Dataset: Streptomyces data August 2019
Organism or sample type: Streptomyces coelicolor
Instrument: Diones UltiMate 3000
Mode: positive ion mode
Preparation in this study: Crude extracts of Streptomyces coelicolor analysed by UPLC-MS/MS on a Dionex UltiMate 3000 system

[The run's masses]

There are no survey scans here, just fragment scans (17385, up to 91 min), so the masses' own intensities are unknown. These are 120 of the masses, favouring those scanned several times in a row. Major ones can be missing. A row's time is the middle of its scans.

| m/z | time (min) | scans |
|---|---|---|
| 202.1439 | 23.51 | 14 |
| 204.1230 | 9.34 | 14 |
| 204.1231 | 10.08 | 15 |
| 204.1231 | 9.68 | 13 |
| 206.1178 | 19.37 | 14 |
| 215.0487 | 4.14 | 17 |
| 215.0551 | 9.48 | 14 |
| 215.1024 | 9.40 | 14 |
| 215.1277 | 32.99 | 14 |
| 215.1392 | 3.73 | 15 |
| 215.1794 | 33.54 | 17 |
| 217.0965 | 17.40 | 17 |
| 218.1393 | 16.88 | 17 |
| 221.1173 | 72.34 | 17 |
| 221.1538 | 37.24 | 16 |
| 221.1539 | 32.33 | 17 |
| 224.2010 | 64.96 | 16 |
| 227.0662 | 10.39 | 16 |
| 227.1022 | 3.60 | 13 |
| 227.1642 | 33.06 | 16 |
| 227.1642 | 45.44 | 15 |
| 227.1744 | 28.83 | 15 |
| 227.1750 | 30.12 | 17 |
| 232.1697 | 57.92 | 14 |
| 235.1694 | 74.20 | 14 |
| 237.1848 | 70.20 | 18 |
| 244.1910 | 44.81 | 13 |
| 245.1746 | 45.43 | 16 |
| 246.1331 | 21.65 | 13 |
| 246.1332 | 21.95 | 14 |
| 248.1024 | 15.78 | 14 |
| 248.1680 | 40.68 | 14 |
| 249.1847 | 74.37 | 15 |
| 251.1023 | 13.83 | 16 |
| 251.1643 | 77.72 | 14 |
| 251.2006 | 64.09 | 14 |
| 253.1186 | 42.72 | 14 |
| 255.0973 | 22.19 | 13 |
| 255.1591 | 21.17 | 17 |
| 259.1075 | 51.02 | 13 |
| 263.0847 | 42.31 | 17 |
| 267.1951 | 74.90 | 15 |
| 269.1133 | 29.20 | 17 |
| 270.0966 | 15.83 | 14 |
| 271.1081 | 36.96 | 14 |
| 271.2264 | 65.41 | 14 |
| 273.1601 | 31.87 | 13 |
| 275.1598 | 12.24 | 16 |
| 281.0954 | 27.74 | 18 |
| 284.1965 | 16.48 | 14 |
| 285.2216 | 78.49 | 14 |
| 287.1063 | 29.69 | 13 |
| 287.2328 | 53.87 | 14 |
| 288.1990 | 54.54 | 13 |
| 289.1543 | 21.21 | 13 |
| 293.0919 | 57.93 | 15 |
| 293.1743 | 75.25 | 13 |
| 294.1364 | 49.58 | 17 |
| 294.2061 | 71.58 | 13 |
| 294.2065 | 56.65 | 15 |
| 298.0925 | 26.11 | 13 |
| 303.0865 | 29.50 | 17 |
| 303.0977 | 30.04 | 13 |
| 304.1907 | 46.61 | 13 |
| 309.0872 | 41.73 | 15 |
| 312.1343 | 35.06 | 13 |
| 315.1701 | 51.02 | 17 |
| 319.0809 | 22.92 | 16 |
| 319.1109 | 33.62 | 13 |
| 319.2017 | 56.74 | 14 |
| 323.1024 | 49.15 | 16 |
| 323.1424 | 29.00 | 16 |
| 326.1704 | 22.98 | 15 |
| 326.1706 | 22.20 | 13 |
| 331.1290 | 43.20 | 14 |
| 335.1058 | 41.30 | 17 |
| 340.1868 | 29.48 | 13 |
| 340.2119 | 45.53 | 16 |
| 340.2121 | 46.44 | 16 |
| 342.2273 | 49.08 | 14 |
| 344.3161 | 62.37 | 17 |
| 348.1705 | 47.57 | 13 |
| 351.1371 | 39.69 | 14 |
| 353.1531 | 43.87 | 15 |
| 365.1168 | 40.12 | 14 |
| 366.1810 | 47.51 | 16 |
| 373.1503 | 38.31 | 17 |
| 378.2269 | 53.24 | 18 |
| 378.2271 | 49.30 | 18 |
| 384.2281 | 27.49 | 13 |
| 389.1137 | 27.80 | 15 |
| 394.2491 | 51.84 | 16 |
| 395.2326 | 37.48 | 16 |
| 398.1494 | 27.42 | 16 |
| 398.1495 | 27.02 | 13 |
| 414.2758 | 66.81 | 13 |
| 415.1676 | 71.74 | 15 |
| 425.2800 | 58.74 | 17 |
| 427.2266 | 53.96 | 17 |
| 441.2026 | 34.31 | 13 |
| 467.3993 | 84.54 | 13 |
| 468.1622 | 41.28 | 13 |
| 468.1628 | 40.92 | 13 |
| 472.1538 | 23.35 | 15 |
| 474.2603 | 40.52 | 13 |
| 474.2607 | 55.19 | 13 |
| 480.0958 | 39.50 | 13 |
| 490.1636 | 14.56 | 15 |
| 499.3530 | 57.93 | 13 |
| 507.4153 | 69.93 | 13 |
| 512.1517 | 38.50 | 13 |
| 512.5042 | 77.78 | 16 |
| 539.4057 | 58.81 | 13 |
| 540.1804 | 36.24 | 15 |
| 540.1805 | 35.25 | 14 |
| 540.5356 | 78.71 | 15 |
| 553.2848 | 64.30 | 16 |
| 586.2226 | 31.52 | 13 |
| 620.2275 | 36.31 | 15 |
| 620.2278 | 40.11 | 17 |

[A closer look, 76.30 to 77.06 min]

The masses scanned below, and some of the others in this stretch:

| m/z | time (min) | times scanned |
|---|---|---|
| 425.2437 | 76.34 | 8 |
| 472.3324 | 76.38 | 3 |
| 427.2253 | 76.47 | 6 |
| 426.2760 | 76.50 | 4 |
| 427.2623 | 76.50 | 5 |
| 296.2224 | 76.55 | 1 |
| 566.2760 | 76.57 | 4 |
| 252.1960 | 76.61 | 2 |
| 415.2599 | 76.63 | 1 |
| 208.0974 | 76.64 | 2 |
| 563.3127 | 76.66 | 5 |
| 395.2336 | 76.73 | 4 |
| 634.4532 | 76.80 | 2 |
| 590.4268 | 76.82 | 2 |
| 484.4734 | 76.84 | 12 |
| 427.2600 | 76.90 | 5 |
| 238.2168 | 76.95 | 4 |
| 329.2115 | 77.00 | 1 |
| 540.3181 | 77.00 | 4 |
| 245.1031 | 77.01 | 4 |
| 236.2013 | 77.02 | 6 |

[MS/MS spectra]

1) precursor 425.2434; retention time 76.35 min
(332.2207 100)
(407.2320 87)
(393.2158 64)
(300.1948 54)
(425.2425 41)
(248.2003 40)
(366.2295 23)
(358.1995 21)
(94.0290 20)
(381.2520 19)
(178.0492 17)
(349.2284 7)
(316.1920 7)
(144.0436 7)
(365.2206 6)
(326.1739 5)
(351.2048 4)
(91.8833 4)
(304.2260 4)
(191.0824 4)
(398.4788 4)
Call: Ion formula C25H33N2O4+; adduct and structure open.
Peak formulas, by exact mass:
425.2425 C25H33N2O4+ precursor
407.2320 C25H31N2O3+ (H2O lost)
393.2158 C24H29N2O3+ (CH4O lost)
381.2520 C24H33N2O2+ (CO2 lost)
365.2206 C23H29N2O2+ (C2H4O2 lost)
358.1995 C21H28NO4+ (C4H5N lost)
351.2048 C22H27N2O2+ (C3H6O2 lost)
349.2284 C23H29N2O+ (C2H4O3 lost)
332.2207 C20H30NO3+ (C5H3NO lost)
326.1739 C20H24NO3+ (C5H9NO lost)
316.1920 C19H26NO3+ (C6H7NO lost)
304.2260 C19H30NO2+ (C6H3NO2 lost)
300.1948 C19H26NO2+ (C6H7NO2 lost)
248.2003 C16H26NO+ (C9H7NO3 lost)
191.0824 C10H11N2O2+
178.0492 C9H8NO3+
144.0436 C9H6NO+
94.0290 C5H4NO+

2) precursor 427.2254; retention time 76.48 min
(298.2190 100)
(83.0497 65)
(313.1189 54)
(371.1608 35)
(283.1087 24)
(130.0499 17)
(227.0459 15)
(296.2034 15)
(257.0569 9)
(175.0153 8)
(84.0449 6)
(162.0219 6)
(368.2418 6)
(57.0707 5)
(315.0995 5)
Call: Ion formula probably C22H36O6P+. This ion alone may not settle the call.
Peak formulas, by exact mass:
371.1608 C18H28O6P+ (C4H8 lost)
315.0995 C14H20O6P+ (C8H16 lost)
313.1189 C15H22O5P+ (C7H14O lost)
283.1087 C14H20O4P+ (C8H16O2 lost)
257.0569 C11H14O5P+ (C11H22O lost)
227.0459 C10H12O4P+
175.0153 C6H8O4P+
83.0497 C5H7O+
57.0707 C4H9+

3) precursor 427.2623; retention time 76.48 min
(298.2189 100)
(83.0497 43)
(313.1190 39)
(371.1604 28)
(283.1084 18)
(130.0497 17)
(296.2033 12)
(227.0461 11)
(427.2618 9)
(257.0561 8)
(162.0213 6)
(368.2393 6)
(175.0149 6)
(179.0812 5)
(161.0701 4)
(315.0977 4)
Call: Neutral losses: C5H7NO3 to 298.2189. Low-mass fragments fit 130.0497 C5H8NO3+. Ranked ion formulas (unconfirmed): C22H39N2O4S+ 0.37. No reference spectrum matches.

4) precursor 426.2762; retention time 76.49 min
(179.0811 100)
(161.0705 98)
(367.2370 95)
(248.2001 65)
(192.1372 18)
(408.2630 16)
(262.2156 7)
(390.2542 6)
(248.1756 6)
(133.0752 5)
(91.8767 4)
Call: Neutral losses: H2O to 408.2630. Ranked ion formulas (unconfirmed): C25H36N3O3+ 0.53. If right, neutral C25H35N3O3, [M+H]+. If C25H36N3O3+: peaks explained: 408.2630 C25H34N3O2+, 390.2542 C25H32N3O+, 367.2370 C23H31N2O2+, 262.2156 C17H28NO+, 248.2001 C16H26NO+, 248.1756 C14H22N3O+, 192.1372 C12H18NO+, 179.0811 C9H11N2O2+, 161.0705 C9H9N2O+, 133.0752 C8H9N2+. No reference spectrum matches.

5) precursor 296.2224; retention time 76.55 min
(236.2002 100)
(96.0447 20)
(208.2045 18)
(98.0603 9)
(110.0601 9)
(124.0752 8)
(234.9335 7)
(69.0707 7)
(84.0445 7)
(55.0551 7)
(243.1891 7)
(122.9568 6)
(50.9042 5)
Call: Ion C17H30NO3+, likely [M+H]+ of C17H29NO3; structure open.
Peak formulas, by exact mass:
236.2002 C15H26NO+ (C2H4O2 lost)
208.2045 C14H26N+ (C3H4O3 lost)
124.0752 C7H10NO+ (C10H20O2 lost)
110.0601 C6H8NO+ (C11H22O2 lost)
98.0603 C5H8NO+ (C12H22O2 lost)
96.0447 C5H6NO+
84.0445 C4H6NO+
69.0707 C5H9+
55.0551 C4H7+

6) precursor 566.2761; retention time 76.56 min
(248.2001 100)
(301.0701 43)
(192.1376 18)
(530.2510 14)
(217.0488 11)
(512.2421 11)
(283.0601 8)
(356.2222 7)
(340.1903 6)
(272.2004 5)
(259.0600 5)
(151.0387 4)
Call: Ion formula probably C32H40NO8+.
Peak formulas, by exact mass:
530.2510 C32H36NO6+ (2 H2O lost)
512.2421 C32H34NO5+ (3 H2O lost)
356.2222 C22H30NO3+
340.1903 C21H26NO3+
301.0701 C16H13O6+
283.0601 C16H11O5+
272.2004 C18H26NO+
259.0600 C14H11O5+
248.2001 C16H26NO+
217.0488 C12H9O4+
192.1376 C12H18NO+
151.0387 C8H7O3+

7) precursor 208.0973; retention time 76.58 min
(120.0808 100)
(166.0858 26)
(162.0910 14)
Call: Likely N-acetylphenylalanine, CC(=O)NC(Cc1ccccc1)C(=O)O or a close isomer (C11H13NO3, [M+H]+).
Peak formulas, by exact mass:
166.0858 C9H12NO2+ (C2H2O lost)
162.0910 C10H12NO+ (CH2O2 lost)
120.0808 C8H10N+ (C3H4O3 lost)
Structure candidates for C11H13NO3 [M+H]+, most likely first:
N-acetylphenylalanine, CC(=O)NC(Cc1ccccc1)C(=O)O: 46%
none of these: 54%

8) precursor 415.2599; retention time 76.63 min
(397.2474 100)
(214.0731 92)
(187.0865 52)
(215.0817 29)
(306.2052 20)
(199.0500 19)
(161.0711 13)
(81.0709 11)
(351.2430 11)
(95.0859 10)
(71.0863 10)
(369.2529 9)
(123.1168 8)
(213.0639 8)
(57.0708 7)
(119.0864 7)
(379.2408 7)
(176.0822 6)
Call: Formula only (level 4): C24H34N2O4, [M+H]+.
Peak formulas, by exact mass:
397.2474 C24H33N2O3+ (H2O lost)
369.2529 C23H33N2O2+ (CH2O2 lost)
351.2430 C23H31N2O+ (CH2O2 + H2O lost)
306.2052 C18H28NO3+ (C6H7NO lost)
215.0817 C12H11N2O2+
213.0639 C12H9N2O2+
199.0500 C11H7N2O2+
187.0865 C11H11N2O+
161.0711 C9H9N2O+
123.1168 C9H15+
119.0864 C9H11+
95.0859 C7H11+
81.0709 C6H9+
71.0863 C5H11+
57.0708 C4H9+

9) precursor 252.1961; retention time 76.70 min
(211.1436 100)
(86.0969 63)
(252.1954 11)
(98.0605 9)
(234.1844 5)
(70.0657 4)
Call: Ion formula C15H26NO2+; adduct and structure open. Some main peaks are unassigned, so the spectrum may be mixed.

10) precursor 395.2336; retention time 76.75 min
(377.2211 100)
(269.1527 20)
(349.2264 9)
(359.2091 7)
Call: Ion formula probably C24H31N2O3+. A better scan would help confirm this.
Peak formulas, by exact mass:
377.2211 C24H29N2O2+ (H2O lost)
359.2091 C24H27N2O+ (2 H2O lost)
349.2264 C23H29N2O+ (CH2O2 lost)
269.1527 C18H21O2+ (C6H10N2O lost)

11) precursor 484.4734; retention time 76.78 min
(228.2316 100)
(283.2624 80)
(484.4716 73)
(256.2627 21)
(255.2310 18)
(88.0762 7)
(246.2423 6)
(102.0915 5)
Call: Ion formula probably C30H62NO3+.
Peak formulas, by exact mass:
484.4716 C30H62NO3+ precursor
283.2624 C18H35O2+
256.2627 C16H34NO+
255.2310 C16H31O2+
246.2423 C14H32NO2+
228.2316 C14H30NO+
102.0915 C5H12NO+
88.0762 C4H10NO+

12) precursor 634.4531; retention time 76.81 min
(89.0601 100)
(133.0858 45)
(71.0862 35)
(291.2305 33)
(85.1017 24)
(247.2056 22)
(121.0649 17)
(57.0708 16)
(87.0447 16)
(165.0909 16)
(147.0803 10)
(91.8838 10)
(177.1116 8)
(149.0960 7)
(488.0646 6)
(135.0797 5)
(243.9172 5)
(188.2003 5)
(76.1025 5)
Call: [M+NH4]+ of Nonoxynol-9 (C33H60O10); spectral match. CCCCCCCCCc1ccc(OCCOCCOCCOCCOCCOCCOCCOCCOCCO)cc1.
Peak formulas, by exact mass:
291.2305 C19H31O2+ (piece *CCOCCOc1ccc(CCCCCCCCC)cc1)
247.2056 C17H27O+ (piece *CCOc1ccc(CCCCCCCCC)cc1)
177.1116 C8H17O4+ (piece *CCOCCOCCOCCO)
165.0909 C10H13O2+
149.0960 C10H13O+
147.0803 C10H11O+
135.0797 C9H11O+
133.0858 C6H13O3+ (piece *CCOCCOCCO)
121.0649 C8H9O+
89.0601 C4H9O2+ (piece *CCOCCO)
87.0447 C4H7O2+
85.1017 C6H13+ (piece *CCCCCC)
71.0862 C5H11+ (piece *CCCCC)
57.0708 C4H9+ (piece *CCCC)

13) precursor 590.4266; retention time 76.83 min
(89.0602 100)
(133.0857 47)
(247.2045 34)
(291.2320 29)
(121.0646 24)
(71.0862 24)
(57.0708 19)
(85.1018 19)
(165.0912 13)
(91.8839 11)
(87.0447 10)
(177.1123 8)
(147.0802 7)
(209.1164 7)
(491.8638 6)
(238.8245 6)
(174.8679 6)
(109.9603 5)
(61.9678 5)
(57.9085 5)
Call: [M+NH4]+ of C31H56O9; a weak lead is CCCCCCCCCc1ccc(OCCOCCOCCOCCOCCOCCOCCOCCO)cc1 or something close to it. Class: Phenol ethers.
Peak formulas, by exact mass:
291.2320 C19H31O2+
247.2045 C17H27O+
209.1164 C12H17O3+
165.0912 C10H13O2+
147.0802 C10H11O+
121.0646 C8H9O+
87.0447 C4H7O2+
85.1018 C6H13+
71.0862 C5H11+
57.0708 C4H9+
Structure candidates for C31H56O9 [M+NH4]+, most likely first:
CCCCCCCCCc1ccc(OCCOCCOCCOCCOCCOCCOCCOCCO)cc1: 42%
CCCCCCC(C)(C)c1ccc(OCCOCCOCCOCCOCCOCCOCCOCCO)cc1: 7%
CCC(C)CCC(CC)c1ccc(OCCOCCOCCOCCOCCOCCOCCOCCO)cc1: 3%
none of these: 48%

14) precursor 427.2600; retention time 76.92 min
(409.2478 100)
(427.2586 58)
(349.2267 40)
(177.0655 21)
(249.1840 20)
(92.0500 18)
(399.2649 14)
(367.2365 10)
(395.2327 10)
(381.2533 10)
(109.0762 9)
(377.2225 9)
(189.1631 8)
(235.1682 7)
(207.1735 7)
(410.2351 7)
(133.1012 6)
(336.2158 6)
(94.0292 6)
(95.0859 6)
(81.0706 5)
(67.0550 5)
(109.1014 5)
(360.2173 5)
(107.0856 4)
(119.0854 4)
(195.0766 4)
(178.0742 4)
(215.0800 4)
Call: Ion formula probably C25H35N2O4+.
Peak formulas, by exact mass:
427.2586 C25H35N2O4+ precursor
410.2351 C25H32NO4+ (NH3 lost)
409.2478 C25H33N2O3+ (H2O lost)
399.2649 C24H35N2O3+ (CO lost)
395.2327 C24H31N2O3+ (CH4O lost)
381.2533 C24H33N2O2+ (CH2O2 lost)
377.2225 C24H29N2O2+
367.2365 C23H31N2O2+ (C2H4O2 lost)
360.2173 C21H30NO4+ (C4H5N lost)
349.2267 C23H29N2O+ (C2H6O3 lost)
336.2158 C19H30NO4+ (C6H5N lost)
249.1840 C16H25O2+ (C9H10N2O2 lost)
235.1682 C15H23O2+ (C10H12N2O2 lost)
215.0800 C12H11N2O2+
207.1735 C14H23O+
195.0766 C9H11N2O3+
189.1631 C14H21+
177.0655 C9H9N2O2+
133.1012 C10H13+
119.0854 C9H11+
109.1014 C8H13+
109.0762 C6H9N2+
107.0856 C8H11+
95.0859 C7H11+
94.0292 C5H4NO+
92.0500 C6H6N+
81.0706 C6H9+
67.0550 C5H7+

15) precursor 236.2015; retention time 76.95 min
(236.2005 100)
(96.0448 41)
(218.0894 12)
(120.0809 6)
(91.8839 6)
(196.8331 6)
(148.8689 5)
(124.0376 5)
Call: Ion formula C15H26NO+; adduct and structure open.
Peak formulas, by exact mass:
236.2005 C15H26NO+ precursor
120.0809 C8H10N+ (C7H16O lost)
96.0448 C5H6NO+ (C10H20 lost)

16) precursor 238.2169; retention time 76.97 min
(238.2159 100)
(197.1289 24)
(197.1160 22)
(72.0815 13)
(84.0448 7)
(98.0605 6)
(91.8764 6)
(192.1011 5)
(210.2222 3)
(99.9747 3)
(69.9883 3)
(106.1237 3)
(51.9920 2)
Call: Ion formula probably C15H28NO+.

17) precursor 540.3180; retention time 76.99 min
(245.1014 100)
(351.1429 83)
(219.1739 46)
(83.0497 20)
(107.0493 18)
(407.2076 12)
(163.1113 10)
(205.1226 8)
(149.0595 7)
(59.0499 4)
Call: Ion C28H46NO9+, likely [M+NH4]+ of C28H42O9; structure open.
Peak formulas, by exact mass:
407.2076 C22H31O7+ (C6H15NO2 lost)
351.1429 C18H23O7+ (C10H23NO2 lost)
245.1014 C11H17O6+
219.1739 C15H23O+
205.1226 C13H17O2+
163.1113 C11H15O+
149.0595 C9H9O2+
107.0493 C7H7O+
83.0497 C5H7O+
59.0499 C3H7O+
Structure candidates for C28H42O9 [M+NH4]+, most likely first:
CC(=O)OCC(COC(C)=O)(COC(C)=O)COC(=O)CCc1cc(C(C)(C)C)c(O)c(C(C)(C)C)c1 (in silico): 20%
none of these: 80%

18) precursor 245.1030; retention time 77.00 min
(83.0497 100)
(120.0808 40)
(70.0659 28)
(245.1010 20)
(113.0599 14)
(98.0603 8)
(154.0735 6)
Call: Formula only (level 4): ion C12H13N4O2+; adduct uncertain.
Peak formulas, by exact mass:
245.1010 C12H13N4O2+ precursor
120.0808 C8H10N+ (C4H3N3O2 lost)
113.0599 C6H9O2+ (C6H4N4 lost)
98.0603 C5H8NO+ (C7H5N3O lost)
83.0497 C5H7O+ (C7H6N4O lost)
70.0659 C4H8N+ (C8H5N3O2 lost)

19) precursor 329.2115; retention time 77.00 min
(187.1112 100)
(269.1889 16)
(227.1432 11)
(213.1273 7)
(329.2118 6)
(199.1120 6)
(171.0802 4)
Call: Ion C21H29O3+, likely [M+H]+ of C21H28O3; structure open.
Peak formulas, by exact mass:
329.2118 C21H29O3+ precursor
269.1889 C19H25O+ (C2H4O2 lost)
227.1432 C16H19O+ (C5H10O2 lost)
213.1273 C15H17O+ (C6H12O2 lost)
199.1120 C14H15O+ (C7H14O2 lost)
187.1112 C13H15O+ (C8H14O2 lost)
171.0802 C12H11O+ (C9H18O2 lost)
Structure candidates for C21H28O3 [M+H]+, most likely first:
methyl 7-oxodehydroabietate, COC(=O)C1(C)CCCC2(C)c3ccc(C(C)C)cc3C(=O)CC12: 49%
COC(=O)C1(C)CCCC2(C)c3cc(O)c(C(C)C)cc3C=CC12: 14%
C=C(C)c1cc(O)cc2c1CCC1C(C)(C(=O)OC)CCCC21C: 6%
none of these: 31%

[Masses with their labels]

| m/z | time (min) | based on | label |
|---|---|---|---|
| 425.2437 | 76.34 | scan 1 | C25H33N2O4+ |
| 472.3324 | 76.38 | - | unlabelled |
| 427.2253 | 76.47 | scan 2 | tentatively C22H36O6P+ |
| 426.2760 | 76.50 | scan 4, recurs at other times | unlabelled (perhaps background, or a peak's tail) |
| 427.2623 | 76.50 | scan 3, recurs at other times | unlabelled (perhaps background, or a peak's tail) |
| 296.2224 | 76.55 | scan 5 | probably C17H29NO3 [M+H]+ |
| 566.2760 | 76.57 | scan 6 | tentatively C32H40NO8+ |
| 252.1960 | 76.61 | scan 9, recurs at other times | probably C15H26NO2+ (the spectrum may be mixed) (perhaps background, or a peak's tail) |
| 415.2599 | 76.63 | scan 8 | probably C24H34N2O4 [M+H]+ |
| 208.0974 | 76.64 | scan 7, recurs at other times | likely N-acetylphenylalanine or an isomer, C11H13NO3 [M+H]+ (perhaps background, or a peak's tail) |
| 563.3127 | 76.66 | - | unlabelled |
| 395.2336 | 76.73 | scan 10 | tentatively C24H31N2O3+ |
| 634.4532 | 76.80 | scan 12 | putatively Nonoxynol-9, C33H60O10 [M+NH4]+, usually a lab contaminant |
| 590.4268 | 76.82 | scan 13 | tentatively CCCCCCCCCc1ccc(OCCOCCOCCOCCOCCOCCOCCOCCO)cc1 or an isomer, C31H56O9 [M+NH4]+, usually a lab contaminant |
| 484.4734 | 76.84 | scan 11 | tentatively C30H62NO3+ |
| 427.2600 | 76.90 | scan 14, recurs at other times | tentatively C25H35N2O4+ (perhaps background, or a peak's tail) |
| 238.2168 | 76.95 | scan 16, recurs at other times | tentatively C15H28NO+ (perhaps background, or a peak's tail) |
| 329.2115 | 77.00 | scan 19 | probably C21H28O3 [M+H]+ |
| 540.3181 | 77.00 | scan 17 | probably C28H42O9 [M+NH4]+ |
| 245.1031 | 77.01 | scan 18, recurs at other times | C12H13N4O2+ (perhaps background, or a peak's tail) |
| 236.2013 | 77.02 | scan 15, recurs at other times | C15H26NO+ (perhaps background, or a peak's tail) |